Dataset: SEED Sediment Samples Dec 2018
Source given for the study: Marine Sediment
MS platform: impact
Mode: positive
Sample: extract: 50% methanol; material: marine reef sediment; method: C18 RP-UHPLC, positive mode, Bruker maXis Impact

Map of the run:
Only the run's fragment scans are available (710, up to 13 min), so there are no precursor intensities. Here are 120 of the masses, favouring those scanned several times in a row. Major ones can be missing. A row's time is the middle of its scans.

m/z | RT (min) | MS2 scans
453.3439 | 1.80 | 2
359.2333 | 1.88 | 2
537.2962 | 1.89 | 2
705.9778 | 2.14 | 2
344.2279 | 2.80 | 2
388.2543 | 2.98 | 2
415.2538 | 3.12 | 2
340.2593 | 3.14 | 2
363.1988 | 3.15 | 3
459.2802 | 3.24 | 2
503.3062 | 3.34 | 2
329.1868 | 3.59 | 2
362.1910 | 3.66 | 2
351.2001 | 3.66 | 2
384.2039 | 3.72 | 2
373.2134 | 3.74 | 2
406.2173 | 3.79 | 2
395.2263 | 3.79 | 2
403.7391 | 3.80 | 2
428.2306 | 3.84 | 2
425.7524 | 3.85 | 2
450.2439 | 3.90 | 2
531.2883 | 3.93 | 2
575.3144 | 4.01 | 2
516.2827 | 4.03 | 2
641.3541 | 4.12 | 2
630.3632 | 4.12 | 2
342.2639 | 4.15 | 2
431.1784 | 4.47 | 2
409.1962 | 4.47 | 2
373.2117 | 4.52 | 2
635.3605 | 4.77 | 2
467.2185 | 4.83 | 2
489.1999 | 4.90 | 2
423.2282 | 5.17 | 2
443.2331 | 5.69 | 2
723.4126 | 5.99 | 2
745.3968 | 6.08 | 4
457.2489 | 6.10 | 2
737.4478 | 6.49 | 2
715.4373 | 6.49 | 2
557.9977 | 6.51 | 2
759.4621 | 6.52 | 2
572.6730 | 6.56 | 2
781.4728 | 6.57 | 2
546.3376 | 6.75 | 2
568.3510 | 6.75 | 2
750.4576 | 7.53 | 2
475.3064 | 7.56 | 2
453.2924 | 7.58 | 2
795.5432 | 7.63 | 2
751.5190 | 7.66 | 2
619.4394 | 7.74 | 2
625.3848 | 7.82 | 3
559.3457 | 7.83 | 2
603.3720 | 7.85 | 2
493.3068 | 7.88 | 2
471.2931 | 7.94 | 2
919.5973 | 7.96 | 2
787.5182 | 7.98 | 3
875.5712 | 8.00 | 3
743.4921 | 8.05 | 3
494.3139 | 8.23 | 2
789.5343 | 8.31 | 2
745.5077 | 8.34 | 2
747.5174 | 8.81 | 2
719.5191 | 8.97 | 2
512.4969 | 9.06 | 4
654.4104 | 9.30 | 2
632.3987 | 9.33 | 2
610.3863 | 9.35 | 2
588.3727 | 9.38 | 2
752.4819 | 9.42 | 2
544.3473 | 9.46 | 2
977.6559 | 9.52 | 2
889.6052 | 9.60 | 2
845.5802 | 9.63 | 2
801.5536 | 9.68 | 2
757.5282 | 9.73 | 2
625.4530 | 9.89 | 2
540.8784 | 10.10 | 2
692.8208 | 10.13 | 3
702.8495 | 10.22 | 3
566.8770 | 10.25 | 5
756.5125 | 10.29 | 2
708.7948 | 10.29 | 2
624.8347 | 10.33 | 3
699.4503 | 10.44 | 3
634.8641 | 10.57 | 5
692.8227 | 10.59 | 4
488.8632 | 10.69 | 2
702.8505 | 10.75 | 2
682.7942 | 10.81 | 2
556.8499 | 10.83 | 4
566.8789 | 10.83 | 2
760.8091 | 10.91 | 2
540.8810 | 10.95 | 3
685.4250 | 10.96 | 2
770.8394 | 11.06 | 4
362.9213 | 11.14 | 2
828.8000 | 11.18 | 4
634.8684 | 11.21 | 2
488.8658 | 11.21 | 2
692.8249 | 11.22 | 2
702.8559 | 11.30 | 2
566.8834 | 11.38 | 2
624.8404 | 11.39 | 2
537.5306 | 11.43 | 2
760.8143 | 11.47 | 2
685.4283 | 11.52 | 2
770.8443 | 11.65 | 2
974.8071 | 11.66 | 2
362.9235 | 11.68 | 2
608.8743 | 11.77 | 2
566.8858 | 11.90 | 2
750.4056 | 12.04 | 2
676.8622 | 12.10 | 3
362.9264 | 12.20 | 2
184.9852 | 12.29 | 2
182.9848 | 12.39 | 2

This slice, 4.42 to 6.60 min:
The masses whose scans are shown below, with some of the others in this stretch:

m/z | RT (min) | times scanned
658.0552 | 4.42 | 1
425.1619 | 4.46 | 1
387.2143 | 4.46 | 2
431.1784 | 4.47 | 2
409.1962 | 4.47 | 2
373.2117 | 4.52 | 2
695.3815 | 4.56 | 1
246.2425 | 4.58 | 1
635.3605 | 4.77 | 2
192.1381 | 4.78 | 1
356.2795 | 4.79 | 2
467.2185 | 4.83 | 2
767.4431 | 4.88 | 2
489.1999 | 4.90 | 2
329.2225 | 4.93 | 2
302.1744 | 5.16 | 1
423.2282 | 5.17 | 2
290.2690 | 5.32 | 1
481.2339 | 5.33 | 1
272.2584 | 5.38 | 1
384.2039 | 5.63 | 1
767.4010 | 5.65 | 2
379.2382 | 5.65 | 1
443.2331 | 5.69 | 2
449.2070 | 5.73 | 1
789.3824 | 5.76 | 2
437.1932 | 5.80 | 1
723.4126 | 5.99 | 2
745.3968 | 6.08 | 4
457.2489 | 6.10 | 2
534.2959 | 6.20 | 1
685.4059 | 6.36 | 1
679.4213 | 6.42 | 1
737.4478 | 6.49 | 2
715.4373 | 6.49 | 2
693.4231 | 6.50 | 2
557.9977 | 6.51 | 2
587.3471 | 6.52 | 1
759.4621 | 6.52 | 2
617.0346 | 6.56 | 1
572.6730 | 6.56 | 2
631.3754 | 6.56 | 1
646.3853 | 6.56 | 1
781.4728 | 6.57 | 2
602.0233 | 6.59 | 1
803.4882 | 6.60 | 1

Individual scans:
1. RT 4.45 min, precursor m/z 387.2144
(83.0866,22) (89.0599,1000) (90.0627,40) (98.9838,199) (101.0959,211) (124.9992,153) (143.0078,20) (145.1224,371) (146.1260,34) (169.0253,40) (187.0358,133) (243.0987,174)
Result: Likely bis[2-(2-butoxyethoxy)ethyl] hydrogen phosphate, CCCCOCCOCCOP(=O)(O)OCCOCCOCCCC (C16H35O8P, [M+H]+). Estimated probability 0.70. Likely class: Organic phosphoric acids and derivatives.
Peaks: 89.0599 C4H9O2+; 98.9838 H4O4P+; 101.0959 C6H13O+; 124.9992 C2H6O4P+; 145.1224 C8H17O2+; 187.0358 C4H12O6P+; 243.0987 C8H20O6P+ (loss of C8H16O2)
Candidates for C16H35O8P [M+H]+, with the chance of each: bis[2-(2-butoxyethoxy)ethyl] hydrogen phosphate, CCCCOCCOCCOP(=O)(O)OCCOCCOCCCC 70%; not listed 30%

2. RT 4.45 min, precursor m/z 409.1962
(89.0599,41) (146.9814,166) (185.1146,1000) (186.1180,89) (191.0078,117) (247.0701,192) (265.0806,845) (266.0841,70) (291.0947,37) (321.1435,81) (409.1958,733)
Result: Appears at about the same time as scan 1, and together they fit one molecule, C16H35O8P, as [M+H]+ there and [M+Na]+ here. [M+Na]+ of C16H35O8P; best candidate, uncertain: bis[2-(2-butoxyethoxy)ethyl] hydrogen phosphate, CCCCOCCOCCOP(=O)(O)OCCOCCOCCCC. Estimated probability 0.69. Likely class: Organic phosphoric acids and derivatives.
Peaks: 89.0599 C4H9O2+; 146.9814 C2H5NaO4P+; 185.1146 C8H18NaO3+; 191.0078 C4H9NaO5P+; 247.0701 C8H17NaO5P+ (loss of C8H18O3); 265.0806 C8H19NaO6P+ (loss of C8H16O2); 321.1435 C12H27NaO6P+ (loss of C4H8O2); 409.1958 C16H35NaO8P+ precursor
Candidates for C16H35O8P [M+Na]+, with the chance of each: bis[2-(2-butoxyethoxy)ethyl] hydrogen phosphate, CCCCOCCOCCOP(=O)(O)OCCOCCOCCCC 69%; not listed 31%

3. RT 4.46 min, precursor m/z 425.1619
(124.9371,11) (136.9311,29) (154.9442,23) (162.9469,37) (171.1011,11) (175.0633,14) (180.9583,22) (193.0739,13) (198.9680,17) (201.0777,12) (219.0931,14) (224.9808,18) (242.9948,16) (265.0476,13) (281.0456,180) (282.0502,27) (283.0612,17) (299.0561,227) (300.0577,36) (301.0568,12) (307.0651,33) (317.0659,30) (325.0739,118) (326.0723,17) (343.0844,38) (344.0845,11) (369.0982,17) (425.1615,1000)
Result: Reads as metal adduct ion. Estimated probability 0.51.

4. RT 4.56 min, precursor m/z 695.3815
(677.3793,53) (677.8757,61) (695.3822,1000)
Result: Ion formula probably C31H60NaO15+. Another ion of the same compound would help confirm this.

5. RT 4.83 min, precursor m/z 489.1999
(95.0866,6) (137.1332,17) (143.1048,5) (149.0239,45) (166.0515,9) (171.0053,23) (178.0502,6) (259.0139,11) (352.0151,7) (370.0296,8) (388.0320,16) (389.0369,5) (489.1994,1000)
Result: C26H30N2NaO6+; most likely C26H30N2O6 as [M+Na]+. No structure assigned. Another ion of the same compound would help confirm this. Estimated probability 0.87.
Peaks: 137.1332 C10H17+; 149.0239 C8H5O3+; 166.0515 C11H6N2+•; 178.0502 C9H8NO3+; 489.1994 C26H30N2NaO6+ precursor

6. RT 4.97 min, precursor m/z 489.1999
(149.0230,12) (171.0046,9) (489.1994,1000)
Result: Ion formula probably C26H30N2NaO6+. Estimated probability 0.81.
Peaks: 149.0230 C8H5O3+; 489.1994 C26H30N2NaO6+ precursor

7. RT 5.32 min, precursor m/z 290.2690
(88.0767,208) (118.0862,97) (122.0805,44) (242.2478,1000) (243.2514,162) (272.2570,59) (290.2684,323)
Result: C16H36NO3+; most likely C16H35NO3 as [M+H]+. No structure assigned. Estimated probability 0.81. Likely class: Organonitrogen compounds.
Peaks: 118.0862 C5H12NO2+ (loss of C11H24O); 122.0805 C4H12NO3+ (loss of C12H24); 242.2478 C15H32NO+ (loss of CH4O2); 272.2570 C16H34NO2+ (loss of H2O); 290.2684 C16H36NO3+ precursor
Candidates for C16H35NO3 [M+H]+, with the chance of each: N,N-bis(2-hydroxyethyl)dodecan-1-amine oxide, CCCCCCCCCCCC[N+]([O-])(CCO)CCO 46%; not listed 54%

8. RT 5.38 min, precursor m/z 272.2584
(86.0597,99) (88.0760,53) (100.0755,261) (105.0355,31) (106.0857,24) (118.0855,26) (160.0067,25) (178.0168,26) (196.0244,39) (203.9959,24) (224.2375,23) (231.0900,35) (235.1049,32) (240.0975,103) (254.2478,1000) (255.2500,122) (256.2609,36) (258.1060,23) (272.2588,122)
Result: C16H34NO2+; most likely C16H33NO2 as [M+H]+. No structure assigned. Estimated probability 0.79.
Peaks: 86.0597 C4H8NO+ (loss of C12H26O); 88.0760 C4H10NO+ (loss of C12H24O); 100.0755 C5H10NO+ (loss of C11H24O); 254.2478 C16H32NO+ (loss of H2O); 272.2588 C16H34NO2+ precursor
Candidates for C16H33NO2 [M+H]+, with the chance of each: CCCCCCCCCCCCN1CCOC(O)C1 (in silico) 11%; not listed 89%

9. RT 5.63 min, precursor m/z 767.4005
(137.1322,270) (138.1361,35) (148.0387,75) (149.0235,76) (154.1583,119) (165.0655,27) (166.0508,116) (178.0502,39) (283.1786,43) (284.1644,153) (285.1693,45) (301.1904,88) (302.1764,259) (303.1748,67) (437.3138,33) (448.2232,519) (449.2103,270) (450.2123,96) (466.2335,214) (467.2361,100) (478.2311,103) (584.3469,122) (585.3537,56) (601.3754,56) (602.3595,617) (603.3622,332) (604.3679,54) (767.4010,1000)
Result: C44H55N4O8+; most likely C44H54N4O8 as [M+H]+. No structure assigned. Estimated probability 0.81.
Peaks: 137.1322 C10H17+; 148.0387 C8H6NO2+; 149.0235 C8H5O3+; 154.1583 C10H20N+; 165.0655 C8H9N2O2+; 178.0502 C9H8NO3+; 284.1644 C18H22NO2+; 301.1904 C18H25N2O2+; 302.1764 C21H22N2+•; 303.1748 C22H23O+; 448.2232 C26H30N3O4+; 449.2103 C31H29O3+; 466.2335 C26H32N3O5+; 478.2311 C24H34N2O8+•; 584.3469 C36H46N3O4+ (loss of C8H9NO4); 585.3537 C33H49N2O7+ (loss of C11H6N2O); 767.4010 C44H55N4O8+ precursor

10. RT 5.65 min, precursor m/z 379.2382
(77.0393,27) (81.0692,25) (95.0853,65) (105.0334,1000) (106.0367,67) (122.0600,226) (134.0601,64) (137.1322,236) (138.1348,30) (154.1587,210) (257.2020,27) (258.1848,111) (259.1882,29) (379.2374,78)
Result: [M+H]+ of C24H30N2O2; best candidate, uncertain: N-[(5-benzamido-1,3,3-trimethylcyclohexyl)methyl]benzamide, CC1(C)CC(NC(=O)c2ccccc2)CC(C)(CNC(=O)c2ccccc2)C1. Estimated probability 0.65. Likely class: Benzene and substituted derivatives.
Peaks: 95.0853 C7H11+; 105.0334 C7H5O+; 122.0600 C7H8NO+; 134.0601 C8H8NO+; 137.1322 C10H17+; 154.1587 C10H20N+; 258.1848 C17H24NO+ (loss of C7H7NO); 379.2374 C24H31N2O2+ precursor
Candidates for C24H30N2O2 [M+H]+, with the chance of each: N-[(5-benzamido-1,3,3-trimethylcyclohexyl)methyl]benzamide, CC1(C)CC(NC(=O)c2ccccc2)CC(C)(CNC(=O)c2ccccc2)C1 65%; N-[4-(2-benzamidopropan-2-yl)-1-methylcyclohexyl]benzamide, CC1(NC(=O)c2ccccc2)CCC(C(C)(C)NC(=O)c2ccccc2)CC1 4%; not listed 31%

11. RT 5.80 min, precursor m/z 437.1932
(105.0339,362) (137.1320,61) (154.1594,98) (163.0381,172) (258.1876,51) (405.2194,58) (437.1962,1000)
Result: Fragments with one fitting formula: 154.1594 C10H20N+, 137.1320 C10H17+.

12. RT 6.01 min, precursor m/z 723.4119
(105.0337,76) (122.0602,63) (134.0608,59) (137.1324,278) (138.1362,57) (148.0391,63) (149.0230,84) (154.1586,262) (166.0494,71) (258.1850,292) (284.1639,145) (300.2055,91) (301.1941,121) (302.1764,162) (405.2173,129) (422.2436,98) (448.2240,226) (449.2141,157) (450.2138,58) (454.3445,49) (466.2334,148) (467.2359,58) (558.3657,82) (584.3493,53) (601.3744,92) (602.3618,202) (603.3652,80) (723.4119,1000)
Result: C43H55N4O6+; most likely C43H54N4O6 as [M+H]+. No structure assigned. Estimated probability 0.80.
Peaks: 105.0337 C7H5O+; 122.0602 C7H8NO+; 134.0608 C8H8NO+; 137.1324 C10H17+; 148.0391 C8H6NO2+; 149.0230 C8H5O3+; 154.1586 C10H20N+; 166.0494 C8H8NO3+; 258.1850 C17H24NO+; 284.1639 C18H22NO2+; 300.2055 C18H26N3O+; 301.1941 C23H25+; 302.1764 C21H22N2+•; 405.2173 C25H29N2O3+; 422.2436 C25H32N3O3+; 450.2138 C26H30N2O5+•; 454.3445 C33H44N+; 466.2334 C26H32N3O5+; 601.3744 C36H49N4O4+ (loss of C7H6O2); 602.3618 C41H48NO3+ (loss of C2H7N3O3); 723.4119 C43H55N4O6+ precursor

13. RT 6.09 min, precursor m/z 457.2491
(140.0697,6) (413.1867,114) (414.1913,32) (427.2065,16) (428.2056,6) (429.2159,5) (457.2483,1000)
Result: Ion formula C29H33N2O3+; adduct and structure open. Estimated probability 0.98. Likely class: Benzopyrans.
Peaks: 140.0697 C7H10NO2+; 413.1867 C26H25N2O3+ (loss of C3H8); 429.2159 C27H29N2O3+ (loss of C2H4); 457.2483 C29H33N2O3+ precursor
Candidates, with the chance of each: CCN(CC)c1ccc2c(-c3ccccc3C(=O)OC)c3ccc(=[N+](CC)CC)cc-3oc2c1 as [M]+ 26%; CCN(CC)c1ccc2c(c1)Oc1cc(N(CC)CC)ccc1C21OC(=O)c2cc(C)ccc21 as [M+H]+ 4%; not listed 70%

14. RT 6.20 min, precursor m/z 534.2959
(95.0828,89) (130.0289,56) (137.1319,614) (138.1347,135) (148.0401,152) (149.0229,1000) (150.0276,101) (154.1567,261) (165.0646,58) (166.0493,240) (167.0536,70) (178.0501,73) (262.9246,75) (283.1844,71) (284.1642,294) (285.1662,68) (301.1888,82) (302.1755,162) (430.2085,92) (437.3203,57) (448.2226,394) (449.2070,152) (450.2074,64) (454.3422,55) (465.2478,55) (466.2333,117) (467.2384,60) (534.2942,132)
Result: Precursor loses C5H8 to 466.2333. Fragments with one fitting formula: 137.1319 C10H17+.

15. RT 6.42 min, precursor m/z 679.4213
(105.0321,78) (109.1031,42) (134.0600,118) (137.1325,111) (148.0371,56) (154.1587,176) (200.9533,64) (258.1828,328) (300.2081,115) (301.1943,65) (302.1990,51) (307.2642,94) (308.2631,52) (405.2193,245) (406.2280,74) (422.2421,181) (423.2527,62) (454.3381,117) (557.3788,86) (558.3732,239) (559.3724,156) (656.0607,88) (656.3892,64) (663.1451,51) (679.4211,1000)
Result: C42H55N4O4+; most likely C42H54N4O4 as [M+H]+. No structure assigned. Estimated probability 0.75.
Peaks: 105.0321 C5H3N3+•; 134.0600 C8H8NO+; 137.1325 C10H17+; 148.0371 C6H4N4O+•; 154.1587 C10H20N+; 300.2081 C20H28O2+•; 301.1943 C23H25+; 302.1990 C18H26N2O2+•; 406.2280 C28H28N3+; 422.2421 C25H32N3O3+; 558.3732 C40H48NO+ (loss of C2H7N3O3); 679.4211 C42H55N4O4+ precursor

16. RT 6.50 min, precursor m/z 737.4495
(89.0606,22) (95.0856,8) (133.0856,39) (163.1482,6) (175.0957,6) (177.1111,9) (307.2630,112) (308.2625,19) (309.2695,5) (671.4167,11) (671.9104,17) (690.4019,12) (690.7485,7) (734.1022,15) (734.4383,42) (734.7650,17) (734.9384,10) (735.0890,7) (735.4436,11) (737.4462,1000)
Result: Fragments with one fitting formula: 163.1482 C12H19+, 133.0856 C6H13O3+, 95.0856 C7H11+. Possible markers: 133.0856 (polyethylene glycol unit).

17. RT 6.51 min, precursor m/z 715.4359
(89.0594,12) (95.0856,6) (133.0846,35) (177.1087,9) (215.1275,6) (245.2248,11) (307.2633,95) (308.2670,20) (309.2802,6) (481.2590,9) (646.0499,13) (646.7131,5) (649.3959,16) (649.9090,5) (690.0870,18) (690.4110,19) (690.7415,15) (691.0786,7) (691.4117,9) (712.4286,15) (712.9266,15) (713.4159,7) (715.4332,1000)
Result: Fragments with one fitting formula: 95.0856 C7H11+, 89.0594 C4H9O2+.

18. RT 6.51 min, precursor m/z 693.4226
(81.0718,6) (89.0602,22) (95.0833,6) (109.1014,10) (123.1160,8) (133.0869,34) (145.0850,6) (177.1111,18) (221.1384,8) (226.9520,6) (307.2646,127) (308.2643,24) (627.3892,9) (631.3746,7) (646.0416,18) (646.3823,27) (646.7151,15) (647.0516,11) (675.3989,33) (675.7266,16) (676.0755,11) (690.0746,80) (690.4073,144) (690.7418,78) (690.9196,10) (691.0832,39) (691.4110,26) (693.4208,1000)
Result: Fragments with one fitting formula: 109.1014 C8H13+, 89.0602 C4H9O2+. Possible markers: 89.0602 (polyethylene glycol unit).

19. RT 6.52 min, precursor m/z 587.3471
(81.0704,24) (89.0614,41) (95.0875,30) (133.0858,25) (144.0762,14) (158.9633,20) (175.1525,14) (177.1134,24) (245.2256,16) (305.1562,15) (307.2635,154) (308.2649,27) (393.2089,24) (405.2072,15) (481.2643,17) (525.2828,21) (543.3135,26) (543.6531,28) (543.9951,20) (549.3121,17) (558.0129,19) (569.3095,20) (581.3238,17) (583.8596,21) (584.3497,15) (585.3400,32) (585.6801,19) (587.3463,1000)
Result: Fragments with one fitting formula: 144.0762 C5H10N3O2+, 133.0858 C6H13O3+. Possible markers: 133.0858 (polyethylene glycol unit).

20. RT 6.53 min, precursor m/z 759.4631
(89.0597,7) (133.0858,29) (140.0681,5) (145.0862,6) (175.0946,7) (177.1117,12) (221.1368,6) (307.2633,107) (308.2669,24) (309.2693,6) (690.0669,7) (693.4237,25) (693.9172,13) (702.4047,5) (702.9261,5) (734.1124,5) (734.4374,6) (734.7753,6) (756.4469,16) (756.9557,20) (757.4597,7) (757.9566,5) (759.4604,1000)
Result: Fragments with one fitting formula: 145.0862 C7H13O3+, 133.0858 C6H13O3+, 89.0597 C4H9O2+. Possible markers: 133.0858 (polyethylene glycol unit).

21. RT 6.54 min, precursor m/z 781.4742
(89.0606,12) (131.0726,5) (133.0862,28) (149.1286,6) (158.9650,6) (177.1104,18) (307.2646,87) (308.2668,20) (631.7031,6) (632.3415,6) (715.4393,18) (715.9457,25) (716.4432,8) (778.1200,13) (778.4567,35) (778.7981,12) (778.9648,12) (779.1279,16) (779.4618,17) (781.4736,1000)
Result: Ion formula probably C42H69O13+. A better scan would help confirm this.

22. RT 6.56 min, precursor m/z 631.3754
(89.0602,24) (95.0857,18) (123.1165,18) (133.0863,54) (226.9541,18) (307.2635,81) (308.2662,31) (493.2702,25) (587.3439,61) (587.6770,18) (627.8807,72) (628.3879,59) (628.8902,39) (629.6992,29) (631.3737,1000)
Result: Fragments with one fitting formula: 133.0863 C6H13O3+, 123.1165 C9H15+, 95.0857 C7H11+. Possible markers: 133.0863 (polyethylene glycol unit).

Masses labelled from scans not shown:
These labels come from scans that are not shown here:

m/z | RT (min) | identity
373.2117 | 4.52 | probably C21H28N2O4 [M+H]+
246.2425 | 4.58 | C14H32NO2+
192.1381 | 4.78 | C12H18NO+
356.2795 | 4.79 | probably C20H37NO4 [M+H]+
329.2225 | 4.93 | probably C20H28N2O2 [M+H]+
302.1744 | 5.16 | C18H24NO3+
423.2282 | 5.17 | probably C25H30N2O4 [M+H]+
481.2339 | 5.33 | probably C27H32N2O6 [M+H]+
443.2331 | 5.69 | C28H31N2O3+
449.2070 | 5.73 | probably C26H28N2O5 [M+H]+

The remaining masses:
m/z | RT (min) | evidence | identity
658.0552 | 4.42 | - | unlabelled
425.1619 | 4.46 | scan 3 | probably a metal adduct ion
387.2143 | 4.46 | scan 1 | likely bis[2-(2-butoxyethoxy)ethyl] hydrogen phosphate, C16H35O8P [M+H]+, usually a lab contaminant
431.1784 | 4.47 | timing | probably [M+2Na-H]+ of the molecule that gives 387.2143 (C16H35O8P), usually a lab contaminant
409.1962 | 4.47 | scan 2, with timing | probably [M+Na]+ of the molecule that gives 387.2143 (C16H35O8P), usually a lab contaminant
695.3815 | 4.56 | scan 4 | tentatively C31H60NaO15+
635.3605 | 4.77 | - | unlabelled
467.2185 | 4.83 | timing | probably [M+H]+ of the molecule that gives 489.1999 (C26H30N2O6)
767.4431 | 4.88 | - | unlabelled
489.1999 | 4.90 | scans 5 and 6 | probably C26H30N2O6 [M+Na]+
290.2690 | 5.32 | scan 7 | probably C16H35NO3 [M+H]+
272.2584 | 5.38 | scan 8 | probably C16H33NO2 [M+H]+
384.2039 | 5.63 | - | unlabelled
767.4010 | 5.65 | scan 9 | probably C44H54N4O8 [M+H]+
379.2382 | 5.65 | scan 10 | tentatively N-[(5-benzamido-1,3,3-trimethylcyclohexyl)methyl]benzamide, C24H30N2O2 [M+H]+, usually a lab contaminant
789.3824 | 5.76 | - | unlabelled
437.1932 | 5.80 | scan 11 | unlabelled
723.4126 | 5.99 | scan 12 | probably C43H54N4O6 [M+H]+
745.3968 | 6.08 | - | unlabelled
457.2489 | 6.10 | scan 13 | C29H33N2O3+
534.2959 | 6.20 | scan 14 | unlabelled
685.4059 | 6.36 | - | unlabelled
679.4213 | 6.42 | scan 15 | probably C42H54N4O4 [M+H]+
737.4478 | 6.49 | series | likely an ethoxylated polymer, one of a series 44.026 Da apart in neutral mass
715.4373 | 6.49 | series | likely an ethoxylated polymer, one of a series 44.026 Da apart in neutral mass
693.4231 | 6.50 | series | likely an ethoxylated polymer, one of a series 44.026 Da apart in neutral mass
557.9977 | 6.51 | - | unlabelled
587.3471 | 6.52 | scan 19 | unlabelled
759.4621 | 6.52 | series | likely an ethoxylated polymer, one of a series 44.026 Da apart in neutral mass
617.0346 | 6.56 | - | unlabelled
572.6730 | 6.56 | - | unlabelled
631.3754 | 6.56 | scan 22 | unlabelled
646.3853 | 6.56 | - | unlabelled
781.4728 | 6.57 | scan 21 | tentatively C42H69O13+, in a PEG-type series, so probably a contaminant
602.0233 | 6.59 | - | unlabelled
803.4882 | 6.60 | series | likely an ethoxylated polymer, one of a series 44.026 Da apart in neutral mass

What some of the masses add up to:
- At 4.46 min, 3 masses probably come from one molecule, likely bis[2-(2-butoxyethoxy)ethyl] hydrogen phosphate (C16H35O8P), usually a lab contaminant: 387.2143 [M+H]+, 409.1962 [M+Na]+ and 431.1784 [M+2Na-H]+.
- At 4.90 min, 2 masses probably come from one molecule, C26H30N2O6: 489.1999 [M+Na]+ and 467.2185 [M+H]+.